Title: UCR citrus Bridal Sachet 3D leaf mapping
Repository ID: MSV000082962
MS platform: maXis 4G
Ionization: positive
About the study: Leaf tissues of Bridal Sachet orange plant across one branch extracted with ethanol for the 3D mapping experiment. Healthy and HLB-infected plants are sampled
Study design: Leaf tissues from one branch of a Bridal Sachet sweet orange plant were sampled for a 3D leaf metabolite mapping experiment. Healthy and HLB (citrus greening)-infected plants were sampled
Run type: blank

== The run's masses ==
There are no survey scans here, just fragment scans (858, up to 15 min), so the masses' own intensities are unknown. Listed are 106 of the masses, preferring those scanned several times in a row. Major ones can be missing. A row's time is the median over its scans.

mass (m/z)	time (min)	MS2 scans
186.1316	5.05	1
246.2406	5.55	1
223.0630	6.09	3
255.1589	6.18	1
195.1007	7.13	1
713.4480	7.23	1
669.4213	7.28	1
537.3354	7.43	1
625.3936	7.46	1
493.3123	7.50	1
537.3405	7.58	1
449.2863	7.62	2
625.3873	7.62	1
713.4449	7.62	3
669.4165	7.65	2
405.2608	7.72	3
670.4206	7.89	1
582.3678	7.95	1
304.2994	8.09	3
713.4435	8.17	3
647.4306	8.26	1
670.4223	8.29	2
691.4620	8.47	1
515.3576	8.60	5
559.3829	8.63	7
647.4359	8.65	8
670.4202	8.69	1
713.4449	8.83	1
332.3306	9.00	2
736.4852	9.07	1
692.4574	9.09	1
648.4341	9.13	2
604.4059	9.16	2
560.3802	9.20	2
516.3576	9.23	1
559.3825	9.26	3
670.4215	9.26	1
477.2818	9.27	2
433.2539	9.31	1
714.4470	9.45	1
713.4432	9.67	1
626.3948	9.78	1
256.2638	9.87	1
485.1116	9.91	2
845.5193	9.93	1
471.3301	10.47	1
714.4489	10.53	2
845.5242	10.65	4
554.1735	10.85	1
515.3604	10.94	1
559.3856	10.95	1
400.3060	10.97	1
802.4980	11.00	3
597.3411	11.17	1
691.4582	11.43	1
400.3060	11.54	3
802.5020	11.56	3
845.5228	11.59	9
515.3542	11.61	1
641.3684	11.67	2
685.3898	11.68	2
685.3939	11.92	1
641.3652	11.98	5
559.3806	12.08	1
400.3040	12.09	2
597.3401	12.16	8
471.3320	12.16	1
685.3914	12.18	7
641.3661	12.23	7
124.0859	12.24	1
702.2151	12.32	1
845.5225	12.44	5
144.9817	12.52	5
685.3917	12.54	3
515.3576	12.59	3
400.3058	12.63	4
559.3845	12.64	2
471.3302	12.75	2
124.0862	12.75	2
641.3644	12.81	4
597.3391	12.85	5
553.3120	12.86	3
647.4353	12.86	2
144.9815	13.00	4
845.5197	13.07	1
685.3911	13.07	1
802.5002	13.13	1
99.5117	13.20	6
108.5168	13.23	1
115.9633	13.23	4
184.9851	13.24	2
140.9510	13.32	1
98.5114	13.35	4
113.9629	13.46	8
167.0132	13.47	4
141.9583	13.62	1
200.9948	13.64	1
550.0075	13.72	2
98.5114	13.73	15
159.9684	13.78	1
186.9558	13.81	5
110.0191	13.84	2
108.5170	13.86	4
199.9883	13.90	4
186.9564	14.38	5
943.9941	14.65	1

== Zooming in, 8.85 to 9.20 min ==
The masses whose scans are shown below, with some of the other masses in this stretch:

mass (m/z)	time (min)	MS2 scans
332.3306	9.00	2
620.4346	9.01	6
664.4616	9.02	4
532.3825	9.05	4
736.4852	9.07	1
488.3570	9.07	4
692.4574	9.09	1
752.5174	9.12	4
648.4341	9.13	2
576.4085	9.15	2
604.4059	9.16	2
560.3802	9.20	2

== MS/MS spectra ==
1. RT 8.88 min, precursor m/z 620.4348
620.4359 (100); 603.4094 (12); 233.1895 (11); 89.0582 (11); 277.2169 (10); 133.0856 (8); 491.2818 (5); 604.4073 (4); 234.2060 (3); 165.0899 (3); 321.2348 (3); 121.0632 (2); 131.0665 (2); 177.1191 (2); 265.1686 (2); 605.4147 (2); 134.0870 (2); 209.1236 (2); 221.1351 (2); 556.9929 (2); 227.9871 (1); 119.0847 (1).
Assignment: Precursor loses NH3 to 603.4094. Tentative composition C32H62NO10+. Estimated probability 0.57.

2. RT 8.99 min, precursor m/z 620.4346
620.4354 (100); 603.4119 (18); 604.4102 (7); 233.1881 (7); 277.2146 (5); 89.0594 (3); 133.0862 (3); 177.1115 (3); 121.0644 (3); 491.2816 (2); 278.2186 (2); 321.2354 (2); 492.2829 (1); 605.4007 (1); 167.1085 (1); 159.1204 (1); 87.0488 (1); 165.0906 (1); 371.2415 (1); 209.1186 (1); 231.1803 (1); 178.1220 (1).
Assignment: Fragments: 603.4119 C32H59O10+, 277.2146 C18H29O2+. Tentatively Igepal CA, CC(C)(C)CC(C)(C)c1ccc(OCCOCCOCCOCCOCCOCCOCCOCCOCCO)cc1 (C32H58O10, [M+NH4]+). Estimated probability 0.56. Likely class: Benzene and substituted derivatives.
Structure candidates for C32H58O10 [M+NH4]+, most likely first: Igepal CA, CC(C)(C)CC(C)(C)c1ccc(OCCOCCOCCOCCOCCOCCOCCOCCOCCO)cc1: 0.56; CCCCCCCCc1ccc(OCCOCCOCCOCCOCCOCCOCCOCCOCCO)cc1: 0.13; not listed: 0.31

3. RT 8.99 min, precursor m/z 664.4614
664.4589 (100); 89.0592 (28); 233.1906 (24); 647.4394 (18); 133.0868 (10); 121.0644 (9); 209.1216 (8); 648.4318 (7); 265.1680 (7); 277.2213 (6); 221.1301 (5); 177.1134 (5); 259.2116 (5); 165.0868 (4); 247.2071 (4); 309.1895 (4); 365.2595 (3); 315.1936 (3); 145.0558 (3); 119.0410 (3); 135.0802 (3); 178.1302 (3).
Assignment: Tentative composition C34H66NO11+. A better scan would help confirm this. Estimated probability 0.89.

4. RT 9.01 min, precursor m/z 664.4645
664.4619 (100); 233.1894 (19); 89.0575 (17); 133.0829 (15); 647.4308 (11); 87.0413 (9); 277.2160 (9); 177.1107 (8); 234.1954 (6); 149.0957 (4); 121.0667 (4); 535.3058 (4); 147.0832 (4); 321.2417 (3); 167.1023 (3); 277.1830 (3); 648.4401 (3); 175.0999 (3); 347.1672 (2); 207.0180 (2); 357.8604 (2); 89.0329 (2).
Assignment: Tentative composition C34H66NO11+. Estimated probability 0.57.
Structure candidates for C34H62O11 [M+NH4]+, most likely first: CCCCCCCCc1ccc(OCCOCCOCCOCCOCCOCCOCCOCCOCCOCCO)cc1: 0.15; Oxtoxynol-10, CC(C)(C)CC(C)(C)c1ccc(OCCOCCOCCOCCOCCOCCOCCOCCOCCOCCO)cc1: 0.07; CC(C)(C)c1ccc(OCCOCCOCCOCCOCCOCCOCCOCCOCCOCCO)c(C(C)(C)C)c1: 0.03; not listed: 0.75

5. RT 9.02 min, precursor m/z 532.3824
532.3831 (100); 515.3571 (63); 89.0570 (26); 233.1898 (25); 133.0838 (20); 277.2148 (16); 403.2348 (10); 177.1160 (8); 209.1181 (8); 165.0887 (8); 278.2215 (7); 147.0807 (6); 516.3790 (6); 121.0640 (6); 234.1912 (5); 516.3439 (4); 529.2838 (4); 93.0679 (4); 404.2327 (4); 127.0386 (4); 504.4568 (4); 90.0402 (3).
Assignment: Precursor loses NH3 to 515.3571. Fragment formulas: 515.3571 C28H51O8+, 403.2348 C20H35O8+, 277.2148 C18H29O2+. Likely CC(C)(C)CC(C)(C)c1ccc(OCCOCCOCCOCCOCCOCCOCCO)cc1 (C28H50O8, [M+NH4]+). Estimated probability 0.72. Likely class: Benzene and substituted derivatives.
Structure candidates for C28H50O8 [M+NH4]+, most likely first: CC(C)(C)CC(C)(C)c1ccc(OCCOCCOCCOCCOCCOCCOCCO)cc1: 0.72; CCCCCC(C)(C)c1ccc(OCCOCCOCCOCCOCCOCCOCCO)cc1: 0.04; not listed: 0.24

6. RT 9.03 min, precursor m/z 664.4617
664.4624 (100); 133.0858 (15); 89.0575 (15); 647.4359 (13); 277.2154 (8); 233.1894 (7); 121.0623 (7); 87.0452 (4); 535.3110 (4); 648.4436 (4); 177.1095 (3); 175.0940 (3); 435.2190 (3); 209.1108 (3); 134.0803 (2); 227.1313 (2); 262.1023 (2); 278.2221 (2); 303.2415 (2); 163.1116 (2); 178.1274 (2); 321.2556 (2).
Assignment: Precursor loses NH3 to 647.4359. Tentative composition C34H66NO11+. Estimated probability 0.57.
Structure candidates for C34H62O11 [M+NH4]+, most likely first: Oxtoxynol-10, CC(C)(C)CC(C)(C)c1ccc(OCCOCCOCCOCCOCCOCCOCCOCCOCCOCCO)cc1: 0.07; CC(C)(C)c1ccc(OCCOCCOCCOCCOCCOCCOCCOCCOCCOCCO)c(C(C)(C)C)c1: 0.07; CCCCCCCCc1ccc(OCCOCCOCCOCCOCCOCCOCCOCCOCCOCCO)cc1: 0.05; not listed: 0.81

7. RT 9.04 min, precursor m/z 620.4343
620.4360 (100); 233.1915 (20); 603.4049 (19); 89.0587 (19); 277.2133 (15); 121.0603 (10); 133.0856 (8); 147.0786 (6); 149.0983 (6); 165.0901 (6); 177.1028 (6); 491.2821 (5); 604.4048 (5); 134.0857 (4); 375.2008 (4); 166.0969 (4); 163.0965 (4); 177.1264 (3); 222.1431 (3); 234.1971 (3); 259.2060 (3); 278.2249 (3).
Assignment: Precursor loses NH3 to 603.4049. Fragments: 603.4049 C32H59O10+, 277.2133 C18H29O2+, 133.0856 C6H13O3+, 89.0587 C4H9O2+. Tentative composition C32H62NO10+. Estimated probability 0.81. Likely class: Phenol ethers.

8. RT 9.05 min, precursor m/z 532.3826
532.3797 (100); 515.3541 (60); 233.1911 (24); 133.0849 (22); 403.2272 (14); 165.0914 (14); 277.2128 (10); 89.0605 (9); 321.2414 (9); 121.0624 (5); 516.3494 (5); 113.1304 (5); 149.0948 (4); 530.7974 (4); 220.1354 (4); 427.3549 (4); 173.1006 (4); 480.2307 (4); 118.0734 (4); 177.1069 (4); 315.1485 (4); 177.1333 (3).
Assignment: Precursor loses NH3 to 515.3541. Tentatively CC(C)(C)CC(C)(C)c1ccc(OCCOCCOCCOCCOCCOCCOCCO)cc1 (C28H50O8, [M+NH4]+). Estimated probability 0.61. Likely class: Benzene and substituted derivatives. A better scan would help confirm this.
Structure candidates for C28H50O8 [M+NH4]+, most likely first: CC(C)(C)CC(C)(C)c1ccc(OCCOCCOCCOCCOCCOCCOCCO)cc1: 0.61; CCCCCCCCc1ccc(OCCOCCOCCOCCOCCOCCOCCO)cc1: 0.03; not listed: 0.36

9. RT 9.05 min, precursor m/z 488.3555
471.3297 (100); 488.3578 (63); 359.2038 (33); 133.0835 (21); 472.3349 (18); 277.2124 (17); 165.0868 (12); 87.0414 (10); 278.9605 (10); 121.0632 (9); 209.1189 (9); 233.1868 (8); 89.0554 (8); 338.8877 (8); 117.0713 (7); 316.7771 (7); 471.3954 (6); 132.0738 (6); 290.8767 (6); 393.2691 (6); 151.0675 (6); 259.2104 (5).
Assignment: Precursor loses NH3 to 471.3297. Tentative composition C26H50NO7+. A better scan would help confirm this. Estimated probability 0.87.

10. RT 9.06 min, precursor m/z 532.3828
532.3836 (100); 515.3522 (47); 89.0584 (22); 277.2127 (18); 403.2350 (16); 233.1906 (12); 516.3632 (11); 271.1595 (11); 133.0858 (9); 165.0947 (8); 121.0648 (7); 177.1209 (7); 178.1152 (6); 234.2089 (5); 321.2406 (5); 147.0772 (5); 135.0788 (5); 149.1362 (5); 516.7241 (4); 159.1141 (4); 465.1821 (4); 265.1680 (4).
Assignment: Precursor loses NH3 to 515.3522. Tentatively CC(C)(C)CC(C)(C)c1ccc(OCCOCCOCCOCCOCCOCCOCCO)cc1 (C28H50O8, [M+NH4]+). Estimated probability 0.61. Likely class: Benzene and substituted derivatives. A better scan would help confirm this.
Structure candidates for C28H50O8 [M+NH4]+, most likely first: CC(C)(C)CC(C)(C)c1ccc(OCCOCCOCCOCCOCCOCCOCCO)cc1: 0.61; CCCCCCCCc1ccc(OCCOCCOCCOCCOCCOCCOCCO)cc1: 0.03; not listed: 0.36

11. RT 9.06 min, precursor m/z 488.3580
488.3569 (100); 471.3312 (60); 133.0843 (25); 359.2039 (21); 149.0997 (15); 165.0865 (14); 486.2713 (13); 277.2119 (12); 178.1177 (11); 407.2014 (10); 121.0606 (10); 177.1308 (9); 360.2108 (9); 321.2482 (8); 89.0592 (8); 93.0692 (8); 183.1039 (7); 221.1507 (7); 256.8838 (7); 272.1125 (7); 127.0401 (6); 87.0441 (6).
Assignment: Precursor loses NH3 to 471.3312. Likely CC(C)(C)CC(C)(C)c1ccc(OCCOCCOCCOCCOCCOCCO)cc1 (C26H46O7, [M+NH4]+). Estimated probability 0.73. Likely class: Benzene and substituted derivatives. A better scan would help confirm this.
Structure candidates for C26H46O7 [M+NH4]+, most likely first: CC(C)(C)CC(C)(C)c1ccc(OCCOCCOCCOCCOCCOCCO)cc1: 0.73; not listed: 0.27

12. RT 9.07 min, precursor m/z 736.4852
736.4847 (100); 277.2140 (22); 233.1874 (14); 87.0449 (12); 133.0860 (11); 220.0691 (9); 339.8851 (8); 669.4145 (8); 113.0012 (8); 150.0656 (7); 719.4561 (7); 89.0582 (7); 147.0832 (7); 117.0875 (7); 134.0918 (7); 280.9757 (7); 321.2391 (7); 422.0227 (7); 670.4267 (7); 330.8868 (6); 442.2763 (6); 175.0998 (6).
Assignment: Precursor loses NH3 to 719.4561. Small ions: 89.0582 C4H9O2+, 87.0449 C4H7O2+. Commonly read as 89.0582 (polyethylene glycol unit), though other structures fit.

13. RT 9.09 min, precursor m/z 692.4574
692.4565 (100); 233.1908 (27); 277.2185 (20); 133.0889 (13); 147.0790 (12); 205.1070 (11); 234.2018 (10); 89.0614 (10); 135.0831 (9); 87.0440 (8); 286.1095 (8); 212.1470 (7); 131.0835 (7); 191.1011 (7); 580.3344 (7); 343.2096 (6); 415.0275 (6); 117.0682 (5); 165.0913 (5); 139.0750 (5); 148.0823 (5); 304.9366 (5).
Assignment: Tentative composition C35H66NO12+. The call may need more than this one scan. Estimated probability 0.64.

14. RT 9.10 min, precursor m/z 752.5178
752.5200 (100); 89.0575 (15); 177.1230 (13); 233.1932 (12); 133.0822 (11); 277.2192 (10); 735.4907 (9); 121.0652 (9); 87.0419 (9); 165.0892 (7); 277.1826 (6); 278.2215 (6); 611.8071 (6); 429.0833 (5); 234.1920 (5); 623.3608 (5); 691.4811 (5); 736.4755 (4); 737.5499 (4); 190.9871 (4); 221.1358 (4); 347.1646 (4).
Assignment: Precursor loses NH3 to 735.4907. Tentative composition C38H74NO13+. A better scan would help confirm this.

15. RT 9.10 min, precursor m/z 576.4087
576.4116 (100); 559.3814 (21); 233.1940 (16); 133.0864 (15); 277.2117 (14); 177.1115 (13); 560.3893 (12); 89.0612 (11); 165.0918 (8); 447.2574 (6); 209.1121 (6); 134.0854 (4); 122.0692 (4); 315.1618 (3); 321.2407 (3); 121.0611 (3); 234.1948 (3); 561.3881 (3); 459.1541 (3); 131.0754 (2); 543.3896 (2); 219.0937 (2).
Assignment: Precursor loses NH3 to 559.3814. Likely Anapoe-X-114, CC(C)(C)CC(C)(C)c1ccc(OCCOCCOCCOCCOCCOCCOCCOCCO)cc1 (C30H54O9, [M+NH4]+). Estimated probability 0.71. Likely class: Benzene and substituted derivatives.
Structure candidates for C30H54O9 [M+NH4]+, most likely first: Anapoe-X-114, CC(C)(C)CC(C)(C)c1ccc(OCCOCCOCCOCCOCCOCCOCCOCCO)cc1: 0.71; CCCCCCCCc1ccc(OCCOCCOCCOCCOCCOCCOCCOCCO)cc1: 0.04; not listed: 0.25

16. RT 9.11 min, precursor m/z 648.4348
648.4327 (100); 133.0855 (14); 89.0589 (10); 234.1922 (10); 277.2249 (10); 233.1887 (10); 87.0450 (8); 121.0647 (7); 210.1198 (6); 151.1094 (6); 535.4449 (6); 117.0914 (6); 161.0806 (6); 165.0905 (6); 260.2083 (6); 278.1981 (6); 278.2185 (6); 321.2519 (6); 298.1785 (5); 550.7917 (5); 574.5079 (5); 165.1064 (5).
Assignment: Tentative composition C34H63O11+. What was isolated is the M+1 isotope of that ion.

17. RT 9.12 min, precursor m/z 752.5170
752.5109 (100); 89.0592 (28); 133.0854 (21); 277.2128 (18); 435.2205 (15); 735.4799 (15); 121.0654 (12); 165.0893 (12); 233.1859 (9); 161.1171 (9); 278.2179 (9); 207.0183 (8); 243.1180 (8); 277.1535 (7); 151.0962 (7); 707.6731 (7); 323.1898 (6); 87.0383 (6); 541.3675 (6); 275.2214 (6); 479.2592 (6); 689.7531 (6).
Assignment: Tentative composition C38H74NO13+. A better scan would help confirm this. Estimated probability 0.87.

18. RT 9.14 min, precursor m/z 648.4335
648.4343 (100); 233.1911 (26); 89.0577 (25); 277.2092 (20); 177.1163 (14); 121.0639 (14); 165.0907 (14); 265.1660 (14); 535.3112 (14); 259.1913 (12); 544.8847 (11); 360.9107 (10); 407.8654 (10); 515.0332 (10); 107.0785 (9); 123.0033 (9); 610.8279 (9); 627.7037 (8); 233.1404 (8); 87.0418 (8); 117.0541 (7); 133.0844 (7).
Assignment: Tentative composition C34H63O11+. What was isolated is the M+1 isotope of that ion.

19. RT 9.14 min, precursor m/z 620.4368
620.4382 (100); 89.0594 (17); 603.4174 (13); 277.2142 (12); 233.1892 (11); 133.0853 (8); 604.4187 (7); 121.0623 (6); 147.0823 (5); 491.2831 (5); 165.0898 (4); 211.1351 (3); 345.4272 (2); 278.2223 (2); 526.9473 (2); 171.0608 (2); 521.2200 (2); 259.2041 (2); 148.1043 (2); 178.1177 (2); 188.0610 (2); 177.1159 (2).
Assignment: Likely formula C32H58O10 ([M+NH4]+, ion C32H62NO10+). Estimated probability 0.82. Likely class: Phenol ethers.
Structure candidates for C32H58O10 [M+NH4]+, most likely first: CCCCCCCCc1ccc(OCCOCCOCCOCCOCCOCCOCCOCCOCCO)cc1: 0.38; CC(C)CCCCCc1ccc(OCCOCCOCCOCCOCCOCCOCCOCCOCCO)cc1: 0.09; not listed: 0.53

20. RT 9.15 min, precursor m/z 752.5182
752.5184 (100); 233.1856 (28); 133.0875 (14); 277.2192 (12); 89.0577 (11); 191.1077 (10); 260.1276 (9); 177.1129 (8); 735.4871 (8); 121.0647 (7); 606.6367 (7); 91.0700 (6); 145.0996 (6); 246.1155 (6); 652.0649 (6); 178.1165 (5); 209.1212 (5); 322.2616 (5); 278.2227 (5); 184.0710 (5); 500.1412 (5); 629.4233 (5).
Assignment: Precursor loses NH3 to 735.4871. Tentative composition C38H74NO13+. A better scan would help confirm this.

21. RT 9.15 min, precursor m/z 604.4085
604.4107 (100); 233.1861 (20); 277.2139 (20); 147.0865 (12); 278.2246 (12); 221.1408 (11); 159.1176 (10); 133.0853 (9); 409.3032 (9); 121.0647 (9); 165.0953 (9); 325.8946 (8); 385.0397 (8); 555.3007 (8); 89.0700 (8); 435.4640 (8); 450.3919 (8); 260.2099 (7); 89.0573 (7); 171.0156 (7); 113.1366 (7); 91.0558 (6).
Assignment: Small ions: 89.0700 C3H9N2O+.

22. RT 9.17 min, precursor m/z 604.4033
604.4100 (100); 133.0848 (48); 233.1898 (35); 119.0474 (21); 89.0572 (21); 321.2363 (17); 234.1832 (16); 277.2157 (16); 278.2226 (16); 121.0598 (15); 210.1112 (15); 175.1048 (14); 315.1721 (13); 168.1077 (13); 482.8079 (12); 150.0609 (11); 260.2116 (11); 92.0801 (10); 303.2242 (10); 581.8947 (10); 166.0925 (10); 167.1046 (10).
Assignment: Tentative composition C28H62NO10S+. The call may need more than this one scan.

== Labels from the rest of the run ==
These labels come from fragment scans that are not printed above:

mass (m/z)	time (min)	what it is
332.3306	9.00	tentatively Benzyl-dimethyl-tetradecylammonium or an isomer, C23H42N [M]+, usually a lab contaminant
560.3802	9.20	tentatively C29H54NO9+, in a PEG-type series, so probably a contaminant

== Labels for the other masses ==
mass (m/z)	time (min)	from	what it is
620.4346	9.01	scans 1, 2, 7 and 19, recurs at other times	tentatively Igepal CA, C32H58O10 [M+NH4]+, usually a lab contaminant (perhaps background, or a peak's tail)
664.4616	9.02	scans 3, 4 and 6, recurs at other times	tentatively C34H66NO11+ (perhaps background, or a peak's tail)
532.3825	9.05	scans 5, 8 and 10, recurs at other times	likely CC(C)(C)CC(C)(C)c1ccc(OCCOCCOCCOCCOCCOCCOCCO)cc1, C28H50O8 [M+NH4]+, usually a lab contaminant (perhaps background, or a peak's tail)
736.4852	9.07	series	probably a PEG-type polymer or detergent, in a series 44.026 Da apart in neutral mass
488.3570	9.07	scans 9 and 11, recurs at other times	likely CC(C)(C)CC(C)(C)c1ccc(OCCOCCOCCOCCOCCOCCO)cc1, C26H46O7 [M+NH4]+, usually a lab contaminant (perhaps background, or a peak's tail)
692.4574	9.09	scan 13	tentatively C35H66NO12+, in a PEG-type series, so probably a contaminant
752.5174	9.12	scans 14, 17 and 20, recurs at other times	tentatively C38H74NO13+ (perhaps background, or a peak's tail)
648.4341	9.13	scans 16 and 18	perhaps an isotope peak of C34H63O11+, in a PEG-type series, so probably a contaminant
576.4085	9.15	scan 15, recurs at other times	likely Anapoe-X-114, C30H54O9 [M+NH4]+, usually a lab contaminant (perhaps background, or a peak's tail)
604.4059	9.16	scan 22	tentatively C28H62NO10S+, in a PEG-type series, so probably a contaminant